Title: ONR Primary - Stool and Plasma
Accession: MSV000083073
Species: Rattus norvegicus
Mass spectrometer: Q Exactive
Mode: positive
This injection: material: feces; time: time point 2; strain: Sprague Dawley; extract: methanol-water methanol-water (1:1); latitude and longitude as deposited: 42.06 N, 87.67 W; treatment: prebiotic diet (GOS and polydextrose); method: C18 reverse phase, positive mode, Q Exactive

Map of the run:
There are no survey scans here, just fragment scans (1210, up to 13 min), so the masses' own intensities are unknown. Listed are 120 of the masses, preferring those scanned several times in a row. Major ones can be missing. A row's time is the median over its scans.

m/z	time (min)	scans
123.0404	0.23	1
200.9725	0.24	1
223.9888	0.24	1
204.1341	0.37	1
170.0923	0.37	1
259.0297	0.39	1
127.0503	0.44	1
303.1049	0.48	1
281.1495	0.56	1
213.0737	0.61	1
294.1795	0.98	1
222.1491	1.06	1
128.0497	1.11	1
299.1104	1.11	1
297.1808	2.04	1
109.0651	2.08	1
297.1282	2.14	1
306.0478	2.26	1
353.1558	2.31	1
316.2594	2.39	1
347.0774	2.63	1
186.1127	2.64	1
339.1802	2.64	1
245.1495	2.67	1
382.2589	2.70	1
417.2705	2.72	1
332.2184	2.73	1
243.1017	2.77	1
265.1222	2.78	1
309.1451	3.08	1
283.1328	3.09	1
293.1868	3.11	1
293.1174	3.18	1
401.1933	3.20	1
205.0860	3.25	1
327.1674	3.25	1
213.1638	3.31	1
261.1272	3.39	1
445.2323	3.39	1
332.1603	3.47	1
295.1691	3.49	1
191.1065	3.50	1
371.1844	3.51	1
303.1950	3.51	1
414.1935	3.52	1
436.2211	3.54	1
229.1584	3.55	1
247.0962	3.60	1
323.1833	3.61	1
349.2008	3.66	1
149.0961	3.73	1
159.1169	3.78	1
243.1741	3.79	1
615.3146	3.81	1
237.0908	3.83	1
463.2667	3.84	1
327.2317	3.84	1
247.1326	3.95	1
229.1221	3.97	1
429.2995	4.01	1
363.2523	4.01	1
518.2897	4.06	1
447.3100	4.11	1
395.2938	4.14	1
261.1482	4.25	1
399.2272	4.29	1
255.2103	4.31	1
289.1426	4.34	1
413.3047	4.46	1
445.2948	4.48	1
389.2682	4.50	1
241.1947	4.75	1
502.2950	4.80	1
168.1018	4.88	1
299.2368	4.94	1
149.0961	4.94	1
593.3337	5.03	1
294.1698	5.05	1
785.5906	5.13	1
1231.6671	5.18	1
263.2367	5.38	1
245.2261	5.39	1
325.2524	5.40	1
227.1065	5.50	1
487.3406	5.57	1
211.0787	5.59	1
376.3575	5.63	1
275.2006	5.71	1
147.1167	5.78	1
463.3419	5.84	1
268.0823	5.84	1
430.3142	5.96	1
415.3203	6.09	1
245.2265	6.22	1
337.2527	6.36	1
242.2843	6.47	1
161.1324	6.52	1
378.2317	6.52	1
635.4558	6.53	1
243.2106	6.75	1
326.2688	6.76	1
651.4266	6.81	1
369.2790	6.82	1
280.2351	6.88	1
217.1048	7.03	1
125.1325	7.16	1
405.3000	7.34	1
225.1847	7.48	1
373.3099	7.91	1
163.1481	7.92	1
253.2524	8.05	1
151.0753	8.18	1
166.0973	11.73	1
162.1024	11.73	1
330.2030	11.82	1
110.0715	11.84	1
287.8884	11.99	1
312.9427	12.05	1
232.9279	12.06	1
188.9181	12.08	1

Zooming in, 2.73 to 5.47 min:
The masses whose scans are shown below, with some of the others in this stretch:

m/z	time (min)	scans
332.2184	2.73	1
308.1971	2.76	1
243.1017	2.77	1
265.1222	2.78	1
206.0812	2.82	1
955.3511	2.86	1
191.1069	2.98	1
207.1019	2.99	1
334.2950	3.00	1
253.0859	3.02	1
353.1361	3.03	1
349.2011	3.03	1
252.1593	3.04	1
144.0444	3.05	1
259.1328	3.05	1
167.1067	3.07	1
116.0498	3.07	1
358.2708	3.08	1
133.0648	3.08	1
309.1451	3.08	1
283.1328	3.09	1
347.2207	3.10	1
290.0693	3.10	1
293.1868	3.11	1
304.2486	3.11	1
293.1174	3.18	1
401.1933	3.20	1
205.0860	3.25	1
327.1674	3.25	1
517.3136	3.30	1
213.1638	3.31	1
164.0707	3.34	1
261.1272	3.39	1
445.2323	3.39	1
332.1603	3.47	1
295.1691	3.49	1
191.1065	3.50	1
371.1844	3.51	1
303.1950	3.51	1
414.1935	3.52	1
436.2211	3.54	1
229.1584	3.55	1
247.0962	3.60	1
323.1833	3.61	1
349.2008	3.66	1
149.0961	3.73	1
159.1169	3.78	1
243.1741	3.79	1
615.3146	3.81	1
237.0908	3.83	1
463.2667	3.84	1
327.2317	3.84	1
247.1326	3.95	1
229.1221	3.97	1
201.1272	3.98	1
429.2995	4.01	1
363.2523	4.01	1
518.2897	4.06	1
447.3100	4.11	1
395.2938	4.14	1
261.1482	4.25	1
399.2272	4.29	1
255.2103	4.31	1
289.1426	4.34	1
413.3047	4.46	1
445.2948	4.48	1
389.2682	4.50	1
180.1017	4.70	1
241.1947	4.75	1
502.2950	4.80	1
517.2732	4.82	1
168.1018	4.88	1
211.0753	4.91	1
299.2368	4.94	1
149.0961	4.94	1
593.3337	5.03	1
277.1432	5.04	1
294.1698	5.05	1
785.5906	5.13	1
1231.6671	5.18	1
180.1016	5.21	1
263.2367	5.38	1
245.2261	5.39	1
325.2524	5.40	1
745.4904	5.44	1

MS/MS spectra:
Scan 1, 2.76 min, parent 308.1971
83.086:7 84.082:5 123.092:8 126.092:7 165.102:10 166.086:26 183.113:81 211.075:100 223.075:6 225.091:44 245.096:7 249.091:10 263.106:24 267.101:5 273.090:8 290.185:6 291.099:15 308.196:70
Small ions: 165.102 C9H13N2O+, 126.092 C7H12NO+, 123.092 C7H11N2+, 83.086 C6H11+. Formula: undetermined. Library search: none.

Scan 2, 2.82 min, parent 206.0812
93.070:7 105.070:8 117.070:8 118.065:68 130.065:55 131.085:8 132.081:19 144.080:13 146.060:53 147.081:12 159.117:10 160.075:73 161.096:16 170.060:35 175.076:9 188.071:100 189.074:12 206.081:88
[M+H]+ of C11H11NO3, probably Indolelactic acid, O=C(O)C(O)Cc1c[nH]c2ccccc12.
Fragment ions:
  206.081: C11H12NO3+ (precursor)
  188.071: C11H10NO2+ (H2O lost)
  170.060: C11H8NO+ (2 H2O lost)
  160.075: C10H10NO+ (CH2O2 lost)
  147.081: C10H11O+ (CHNO2 lost)
  146.060: C9H8NO+ (C2H4O2 lost)
  144.080: C10H10N+ (CH2O3 lost)
  132.081: C9H10N+ (C2H2O3 lost)
  131.085: C10H11+ (CHNO3 lost)
  130.065: C9H8N+ indolylmethyl (quinolinium)
  118.065: C8H8N+ (C3H4O3 lost)
  117.070: C9H9+ (C2H3NO3 lost)
  105.070: C8H9+
  93.070: C7H9+
Possible structures for C11H11NO3 [M+H]+ (probability):
  Indolelactic acid, O=C(O)C(O)Cc1c[nH]c2ccccc12 89%
  not listed 11%

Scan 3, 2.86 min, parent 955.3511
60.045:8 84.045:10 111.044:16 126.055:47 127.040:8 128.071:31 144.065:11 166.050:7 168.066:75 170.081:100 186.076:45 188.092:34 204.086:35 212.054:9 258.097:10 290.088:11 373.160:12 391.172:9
Small ions: 168.066 C8H10NO3+, 166.050 C8H8NO3+, 128.071 C6H10NO2+, 127.040 C6H7O3+, 126.055 C6H8NO2+, 111.044 C6H7O2+, 84.045 C4H6NO+. Formula: undetermined. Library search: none.

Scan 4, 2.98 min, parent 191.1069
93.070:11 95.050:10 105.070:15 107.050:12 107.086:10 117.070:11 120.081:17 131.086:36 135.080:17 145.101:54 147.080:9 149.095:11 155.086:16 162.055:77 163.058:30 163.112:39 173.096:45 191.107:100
Neutral losses: H2O to 173.096, CO to 163.112, CH2O2 to 145.101, C2H4O2 to 131.086. Small ions: 163.112 C11H15O+, 145.101 C11H13+, 135.080 C9H11O+, 131.086 C10H11+, 120.081 C8H10N+, 117.070 C9H9+, 107.086 C8H11+, 107.050 C7H7O+, 105.070 C8H9+, 95.050 C6H7O+, 93.070 C7H9+. Possible markers: 120.081 (phenylalanine immonium). Formula: undetermined. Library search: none.

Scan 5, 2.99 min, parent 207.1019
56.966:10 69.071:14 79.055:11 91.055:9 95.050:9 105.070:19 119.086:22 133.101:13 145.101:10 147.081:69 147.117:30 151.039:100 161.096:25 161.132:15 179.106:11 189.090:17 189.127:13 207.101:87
Ion formula C12H15O3+; adduct and structure open. A better scan would help confirm this.
Fragment ions:
  207.101: C12H15O3+ (precursor)
  179.106: C11H15O2+ (CO lost)
  161.096: C11H13O+ (CH2O2 lost)
  151.039: C8H7O3+ (C4H8 lost)
  147.081: C10H11O+ (C2H4O2 lost)
  145.101: C11H13+ (CH2O3 lost)
  133.101: C10H13+ (C2H2O3 lost)
  119.086: C9H11+ (C3H4O3 lost)
  105.070: C8H9+
  95.050: C6H7O+
  91.055: C7H7+
  79.055: C6H7+
  69.071: C5H9+

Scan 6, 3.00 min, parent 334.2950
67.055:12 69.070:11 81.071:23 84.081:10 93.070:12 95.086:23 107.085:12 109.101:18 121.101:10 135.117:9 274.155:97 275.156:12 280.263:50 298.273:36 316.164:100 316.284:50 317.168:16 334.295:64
Best ion formula, uncertain: C18H40NO4+. This spectrum alone may not be enough to confirm it.

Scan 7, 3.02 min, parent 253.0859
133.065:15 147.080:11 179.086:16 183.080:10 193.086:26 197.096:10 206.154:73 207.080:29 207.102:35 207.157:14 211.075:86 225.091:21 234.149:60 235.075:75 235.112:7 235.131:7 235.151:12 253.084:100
Neutral losses: H2O to 235.075, CO to 225.091, C2H2O to 211.075, CH2O2 to 207.080. Formula: undetermined. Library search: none.

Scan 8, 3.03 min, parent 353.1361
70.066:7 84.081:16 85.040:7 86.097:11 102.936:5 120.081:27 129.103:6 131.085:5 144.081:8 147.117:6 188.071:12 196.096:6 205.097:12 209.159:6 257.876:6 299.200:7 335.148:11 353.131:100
Small ions: 147.117 C11H15+, 144.081 C10H10N+, 131.085 C10H11+, 129.103 C6H13N2O+, 120.081 C8H10N+, 85.040 C3H5N2O+, 84.081 C5H10N+. Possible markers: 120.081 (phenylalanine immonium), 84.081 (lysine or pipecolate immonium). Formula: undetermined. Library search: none.

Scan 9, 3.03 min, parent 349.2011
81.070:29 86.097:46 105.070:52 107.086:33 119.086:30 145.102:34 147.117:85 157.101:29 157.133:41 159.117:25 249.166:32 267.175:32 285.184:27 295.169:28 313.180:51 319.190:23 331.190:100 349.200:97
Neutral losses: CH2O to 319.190, 2 H2O to 313.180, 3 H2O to 295.169. Small ions: 159.117 C12H15+, 157.133 C8H17N2O+, 157.101 C12H13+, 147.117 C11H15+, 145.102 C11H13+, 119.086 C9H11+, 107.086 C8H11+, 105.070 C8H9+, 86.097 C5H12N+, 81.070 C6H9+. Possible markers: 86.097 (leucine or isoleucine immonium). Formula: undetermined. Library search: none.

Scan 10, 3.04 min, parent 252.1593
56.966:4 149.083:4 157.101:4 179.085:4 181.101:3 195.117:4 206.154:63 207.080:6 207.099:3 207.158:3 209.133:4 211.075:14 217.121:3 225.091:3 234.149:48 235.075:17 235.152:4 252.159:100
Ion formula C14H22NO3+; adduct and structure open. A better scan would help confirm this.
Fragment ions:
  252.159: C14H22NO3+ (precursor)
  234.149: C14H20NO2+ (H2O lost)
  206.154: C13H20NO+ (CH2O2 lost)
  181.101: C14H13+
  157.101: C12H13+

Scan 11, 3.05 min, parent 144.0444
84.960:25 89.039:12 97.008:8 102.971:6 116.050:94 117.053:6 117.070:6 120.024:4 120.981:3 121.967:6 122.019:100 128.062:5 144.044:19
Ion formula C9H6NO+; adduct and structure open.

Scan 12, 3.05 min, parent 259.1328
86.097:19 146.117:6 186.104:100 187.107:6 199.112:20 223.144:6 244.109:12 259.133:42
Neutral losses: C2H4O2 to 199.112. Small ions: 86.097 C5H12N+. Possible markers: 86.097 (leucine or isoleucine immonium). Formula: undetermined. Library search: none.

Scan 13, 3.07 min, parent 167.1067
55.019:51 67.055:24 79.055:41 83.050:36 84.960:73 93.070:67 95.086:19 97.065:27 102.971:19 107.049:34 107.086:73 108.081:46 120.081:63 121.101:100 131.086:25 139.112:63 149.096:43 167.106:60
Neutral losses: H2O to 149.096, CO to 139.112, CH2O2 to 121.101, C2H4O2 to 107.086. Small ions: 139.112 C9H15O+, 121.101 C9H13+, 120.081 C8H10N+, 108.081 C7H10N+, 107.086 C8H11+, 107.049 C7H7O+, 97.065 C6H9O+, 95.086 C7H11+, 93.070 C7H9+, 83.050 C5H7O+, 79.055 C6H7+. Possible markers: 120.081 (phenylalanine immonium). Formula: undetermined. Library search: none.

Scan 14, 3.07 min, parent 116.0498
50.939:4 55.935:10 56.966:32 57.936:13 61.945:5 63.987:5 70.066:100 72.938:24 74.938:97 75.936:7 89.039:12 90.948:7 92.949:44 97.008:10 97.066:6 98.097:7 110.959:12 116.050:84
Best ion formula, uncertain: C8H6N+. Possibly formed in the source. Some main peaks are unassigned, so the spectrum may be mixed.

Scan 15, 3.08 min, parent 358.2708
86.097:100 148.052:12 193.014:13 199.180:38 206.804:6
Ion C18H36N3O4+, likely [M+H]+ of C18H35N3O4; structure open. A better scan would help confirm this.
Fragment ions:
  148.052: C9H8O2+•
  86.097: C5H12N+
Possible structures for C18H35N3O4 [M+H]+ (probability):
  Leu-leu-leu, CC(C)CC(N)C(=O)NC(CC(C)C)C(=O)NC(CC(C)C)C(=O)O 12%
  Ile-Ile-Ile, CCC(C)C(N)C(=O)NC(C(=O)NC(C(=O)O)C(C)CC)C(C)CC 3%
  not listed 85%

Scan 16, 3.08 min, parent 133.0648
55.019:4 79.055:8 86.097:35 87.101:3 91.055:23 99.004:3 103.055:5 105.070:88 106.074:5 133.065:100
Neutral losses: CO to 105.070, C2H2O to 91.055. Small ions: 105.070 C8H9+, 103.055 C8H7+, 91.055 C7H7+, 86.097 C5H12N+, 79.055 C6H7+. Possible markers: 91.055 (benzyl or tropylium), 86.097 (leucine or isoleucine immonium). Formula: undetermined. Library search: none.

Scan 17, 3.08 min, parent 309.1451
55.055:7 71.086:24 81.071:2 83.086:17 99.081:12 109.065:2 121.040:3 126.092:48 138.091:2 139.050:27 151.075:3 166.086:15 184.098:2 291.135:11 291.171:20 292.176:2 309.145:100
Ion C15H21N2O5+, likely [M+H]+ of C15H20N2O5; structure open. A better scan would help confirm this.
Fragment ions:
  309.145: C15H21N2O5+ (precursor)
  291.135: C15H19N2O4+ (H2O lost)
  166.086: C9H12NO2+
  151.075: C9H11O2+
  139.050: C6H7N2O2+
  138.091: C8H12NO+
  126.092: C7H12NO+
  121.040: C6H5N2O+
  99.081: C6H11O+
  83.086: C6H11+
  81.071: C6H9+
  71.086: C5H11+
  55.055: C4H7+

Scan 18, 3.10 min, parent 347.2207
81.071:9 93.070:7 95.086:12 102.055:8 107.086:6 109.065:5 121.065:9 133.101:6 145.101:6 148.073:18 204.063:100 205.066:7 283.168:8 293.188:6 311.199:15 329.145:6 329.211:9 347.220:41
Ion C21H31O4+, likely [M+H]+ of C21H30O4; structure open.

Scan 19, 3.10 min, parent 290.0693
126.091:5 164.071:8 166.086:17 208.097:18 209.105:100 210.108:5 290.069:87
Ranked ion formulas (unconfirmed): C11H16NO6S+, score 0.77. If right, neutral C11H15NO6S, [M+H]+. Assuming C11H16NO6S+: assigned ions: 208.097 C11H14NO3+, 166.086 C9H12NO2+, 164.071 C9H10NO2+, 126.091 C7H12NO+. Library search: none.

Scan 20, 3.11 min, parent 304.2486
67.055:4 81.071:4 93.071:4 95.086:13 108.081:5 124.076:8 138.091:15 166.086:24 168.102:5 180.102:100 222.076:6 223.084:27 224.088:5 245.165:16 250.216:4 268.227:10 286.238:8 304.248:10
Best ion formula, uncertain: C16H34NO4+. Some main peaks are unassigned, so the spectrum may be mixed.

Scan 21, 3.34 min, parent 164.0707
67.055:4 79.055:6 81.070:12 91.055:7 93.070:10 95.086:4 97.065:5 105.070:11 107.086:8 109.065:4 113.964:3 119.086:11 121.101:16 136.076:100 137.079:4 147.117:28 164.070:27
Best ion formula, uncertain: C9H10NO2+.
Fragment ions:
  164.070: C9H10NO2+ (precursor)
  136.076: C8H10NO+ (CO lost)
  109.065: C7H9O+ (C2HNO lost)
  105.070: C8H9+ (CHNO2 lost)
  97.065: C6H9O+ (C3HNO lost)
  93.070: C7H9+ (C2HNO2 lost)
  91.055: C7H7+ (C2H3NO2 lost)
  81.070: C6H9+ (C3HNO2 lost)
  79.055: C6H7+ (C3H3NO2 lost)
  67.055: C5H7+ (C4H3NO2 lost)

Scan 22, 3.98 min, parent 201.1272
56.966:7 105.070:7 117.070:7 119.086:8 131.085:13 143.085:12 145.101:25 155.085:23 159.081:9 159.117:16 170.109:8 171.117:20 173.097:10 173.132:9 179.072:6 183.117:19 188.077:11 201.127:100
Neutral losses: H2O to 183.117, CH2O to 171.117, C2H2O to 159.117, C2H6O to 155.085. Small ions: 171.117 C13H15+, 159.117 C12H15+, 145.101 C11H13+, 143.085 C11H11+, 131.085 C10H11+, 119.086 C9H11+, 117.070 C9H9+, 105.070 C8H9+. Formula: undetermined. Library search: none.

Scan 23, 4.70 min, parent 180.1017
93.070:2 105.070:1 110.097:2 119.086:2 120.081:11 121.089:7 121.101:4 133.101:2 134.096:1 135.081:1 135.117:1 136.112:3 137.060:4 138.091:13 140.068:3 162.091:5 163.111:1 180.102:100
Ion formula C10H14NO2+; adduct and structure open.
Fragment ions:
  180.102: C10H14NO2+ (precursor)
  162.091: C10H12NO+ (H2O lost)
  138.091: C8H12NO+ (C2H2O lost)
  137.060: C8H9O2+ (C2H5N lost)
  136.112: C9H14N+ (CO2 lost)
  135.081: C9H11O+ (CH3NO lost)
  134.096: C9H12N+ (CH2O2 lost)
  121.101: C9H13+ (CHNO2 lost)
  121.089: C8H11N+•
  120.081: C8H10N+ (C2H4O2 lost)
  119.086: C9H11+ (CH3NO2 lost)
  110.097: C7H12N+ (C3H2O2 lost)
  105.070: C8H9+ (C2H5NO2 lost)
  93.070: C7H9+ (C3H5NO2 lost)

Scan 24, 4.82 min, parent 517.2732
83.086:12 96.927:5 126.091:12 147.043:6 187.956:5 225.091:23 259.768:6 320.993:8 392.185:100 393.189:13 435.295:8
Small ions: 126.091 C7H12NO+, 83.086 C6H11+. Formula: undetermined. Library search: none.

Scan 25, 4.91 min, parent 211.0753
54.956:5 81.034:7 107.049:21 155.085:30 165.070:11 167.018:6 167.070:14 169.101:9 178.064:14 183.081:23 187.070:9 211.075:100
Ion formula C14H11O2+; adduct and structure open.
Fragment ions:
  211.075: C14H11O2+ (precursor)
  183.081: C13H11O+ (CO lost)
  165.070: C13H9+ (CH2O2 lost)
  155.085: C12H11+ (C2O2 lost)
  107.049: C7H7O+
  81.034: C5H5O+

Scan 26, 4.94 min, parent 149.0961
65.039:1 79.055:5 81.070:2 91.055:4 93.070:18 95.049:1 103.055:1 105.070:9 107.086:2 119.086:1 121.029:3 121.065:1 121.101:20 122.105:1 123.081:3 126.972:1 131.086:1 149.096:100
Ion formula C10H13O+; adduct and structure open.
Fragment ions:
  149.096: C10H13O+ (precursor)
  131.086: C10H11+ (H2O lost)
  123.081: C8H11O+ (C2H2 lost)
  121.101: C9H13+ (CO lost)
  121.065: C8H9O+ (C2H4 lost)
  119.086: C9H11+ (CH2O lost)
  107.086: C8H11+ (C2H2O lost)
  105.070: C8H9+ (C2H4O lost)
  103.055: C8H7+ (C2H6O lost)
  95.049: C6H7O+ (C4H6 lost)
  93.070: C7H9+ (C3H4O lost)
  91.055: C7H7+ (C3H6O lost)
  81.070: C6H9+ (C4H4O lost)
  79.055: C6H7+ (C4H6O lost)

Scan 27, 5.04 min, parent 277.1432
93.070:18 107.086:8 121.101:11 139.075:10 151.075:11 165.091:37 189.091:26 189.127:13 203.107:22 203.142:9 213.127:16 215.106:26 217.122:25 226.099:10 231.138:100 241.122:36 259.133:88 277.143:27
Ion C16H21O4+, likely [M+H]+ of C16H20O4; structure open.
Fragment ions:
  277.143: C16H21O4+ (precursor)
  259.133: C16H19O3+ (H2O lost)
  241.122: C16H17O2+ (2 H2O lost)
  231.138: C15H19O2+ (CH2O2 lost)
  217.122: C14H17O2+ (C2H4O2 lost)
  215.106: C14H15O2+ (C2H6O2 lost)
  213.127: C15H17O+ (CH2O2 + H2O lost)
  203.142: C14H19O+ (C2H2O3 lost)
  203.107: C13H15O2+ (C3H6O2 lost)
  189.127: C13H17O+ (C3H4O3 lost)
  189.091: C12H13O2+ (C4H8O2 lost)
  165.091: C10H13O2+
  151.075: C9H11O2+
  139.075: C8H11O2+
  121.101: C9H13+
  107.086: C8H11+
  93.070: C7H9+
Possible structures (probability):
  CC1=C(C)C(=O)C(CCC2(C)CCC(=O)O2)=C(C)C1=O as [M+H]+ 21%
  CC(=CCC1=C(C)C(=O)C(C)=C(C)C1=O)CCC(=O)O as [M+H]+ 16%
  Tocopheronic acid, CC1=C(C)C(=O)C(CCC(C)(O)CCC(=O)O)=C(C)C1=O as [M+H-H2O]+ 7%
  not listed 56%

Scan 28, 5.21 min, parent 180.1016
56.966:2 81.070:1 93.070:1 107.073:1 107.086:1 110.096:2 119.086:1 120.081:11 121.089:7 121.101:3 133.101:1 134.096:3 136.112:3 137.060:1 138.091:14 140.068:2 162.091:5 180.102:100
Ion formula C10H14NO2+; adduct and structure open.
Fragment ions:
  180.102: C10H14NO2+ (precursor)
  162.091: C10H12NO+ (H2O lost)
  138.091: C8H12NO+ (C2H2O lost)
  137.060: C8H9O2+ (C2H5N lost)
  136.112: C9H14N+ (CO2 lost)
  134.096: C9H12N+ (CH2O2 lost)
  121.101: C9H13+ (CHNO2 lost)
  121.089: C8H11N+•
  120.081: C8H10N+ (C2H4O2 lost)
  119.086: C9H11+ (CH3NO2 lost)
  110.096: C7H12N+ (C3H2O2 lost)
  107.086: C8H11+ (C2H3NO2 lost)
  93.070: C7H9+ (C3H5NO2 lost)
  81.070: C6H9+ (C4H5NO2 lost)

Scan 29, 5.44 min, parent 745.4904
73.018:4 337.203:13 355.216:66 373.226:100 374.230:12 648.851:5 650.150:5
Ranked ion formulas (unconfirmed): C38H76NaO8P2+, score 0.23; C42H70N2O7P+, score 0.10. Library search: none.

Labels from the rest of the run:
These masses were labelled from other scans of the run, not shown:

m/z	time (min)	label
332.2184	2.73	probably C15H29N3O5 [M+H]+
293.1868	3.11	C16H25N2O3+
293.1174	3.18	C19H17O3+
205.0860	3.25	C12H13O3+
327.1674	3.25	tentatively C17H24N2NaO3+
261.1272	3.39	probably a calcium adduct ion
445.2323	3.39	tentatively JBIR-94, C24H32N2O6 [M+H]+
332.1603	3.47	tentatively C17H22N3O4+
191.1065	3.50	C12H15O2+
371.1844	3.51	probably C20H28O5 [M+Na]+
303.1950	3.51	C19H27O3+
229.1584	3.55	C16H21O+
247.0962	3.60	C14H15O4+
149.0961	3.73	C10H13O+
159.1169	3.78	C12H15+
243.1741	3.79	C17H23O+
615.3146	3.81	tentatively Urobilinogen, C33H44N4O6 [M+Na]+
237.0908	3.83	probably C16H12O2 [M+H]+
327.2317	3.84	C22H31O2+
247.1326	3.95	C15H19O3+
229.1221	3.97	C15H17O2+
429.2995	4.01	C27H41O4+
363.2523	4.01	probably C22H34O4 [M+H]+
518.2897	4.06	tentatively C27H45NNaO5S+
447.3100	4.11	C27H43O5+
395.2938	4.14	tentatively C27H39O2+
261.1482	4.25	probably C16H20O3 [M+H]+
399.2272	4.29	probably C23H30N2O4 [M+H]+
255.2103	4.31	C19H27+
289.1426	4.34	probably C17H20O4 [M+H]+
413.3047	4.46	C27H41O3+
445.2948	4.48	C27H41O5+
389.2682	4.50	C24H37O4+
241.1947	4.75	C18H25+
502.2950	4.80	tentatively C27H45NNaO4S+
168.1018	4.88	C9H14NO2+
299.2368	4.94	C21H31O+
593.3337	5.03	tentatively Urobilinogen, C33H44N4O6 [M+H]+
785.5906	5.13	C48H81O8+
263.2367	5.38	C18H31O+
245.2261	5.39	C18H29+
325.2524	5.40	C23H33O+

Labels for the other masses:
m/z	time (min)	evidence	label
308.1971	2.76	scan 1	unknown
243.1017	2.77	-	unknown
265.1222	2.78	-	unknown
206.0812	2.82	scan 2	likely Indolelactic acid, C11H11NO3 [M+H]+
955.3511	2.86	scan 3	unknown
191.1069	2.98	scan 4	unknown
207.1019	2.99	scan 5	probably C12H15O3+
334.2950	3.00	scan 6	tentatively C18H40NO4+
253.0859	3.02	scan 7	unknown
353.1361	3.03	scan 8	unknown
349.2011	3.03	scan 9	unknown
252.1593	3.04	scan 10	probably C14H22NO3+
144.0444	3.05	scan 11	probably C9H6NO+
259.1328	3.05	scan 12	unknown
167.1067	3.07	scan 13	unknown
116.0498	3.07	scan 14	tentatively C8H6N+ (the spectrum may be mixed)
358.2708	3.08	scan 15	probably C18H35N3O4 [M+H]+
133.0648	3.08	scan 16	unknown
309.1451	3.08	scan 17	probably C15H20N2O5 [M+H]+
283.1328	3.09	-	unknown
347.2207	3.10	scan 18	probably C21H30O4 [M+H]+
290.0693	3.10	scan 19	unknown
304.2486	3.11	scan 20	tentatively C16H34NO4+ (the spectrum may be mixed)
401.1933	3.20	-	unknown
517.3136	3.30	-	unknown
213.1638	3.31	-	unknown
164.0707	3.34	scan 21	tentatively C9H10NO2+
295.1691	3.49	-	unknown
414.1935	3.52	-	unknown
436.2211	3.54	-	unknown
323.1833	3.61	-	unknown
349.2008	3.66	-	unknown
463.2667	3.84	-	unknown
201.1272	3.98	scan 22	unknown
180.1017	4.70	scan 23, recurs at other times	C10H14NO2+ (perhaps background, or a peak's tail)
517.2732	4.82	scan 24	unknown
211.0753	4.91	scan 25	C14H11O2+
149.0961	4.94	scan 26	C10H13O+
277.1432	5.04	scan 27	probably C16H20O4 [M+H]+
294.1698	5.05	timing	probably [M+NH4]+ of the molecule that gives 277.1432 (C16H20O4)
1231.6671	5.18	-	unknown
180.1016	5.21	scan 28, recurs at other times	C10H14NO2+ (perhaps background, or a peak's tail)
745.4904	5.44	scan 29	unknown

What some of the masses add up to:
- At 5.04 min, 2 masses probably come from one molecule, C16H20O4: 277.1432 [M+H]+ and 294.1698 [M+NH4]+.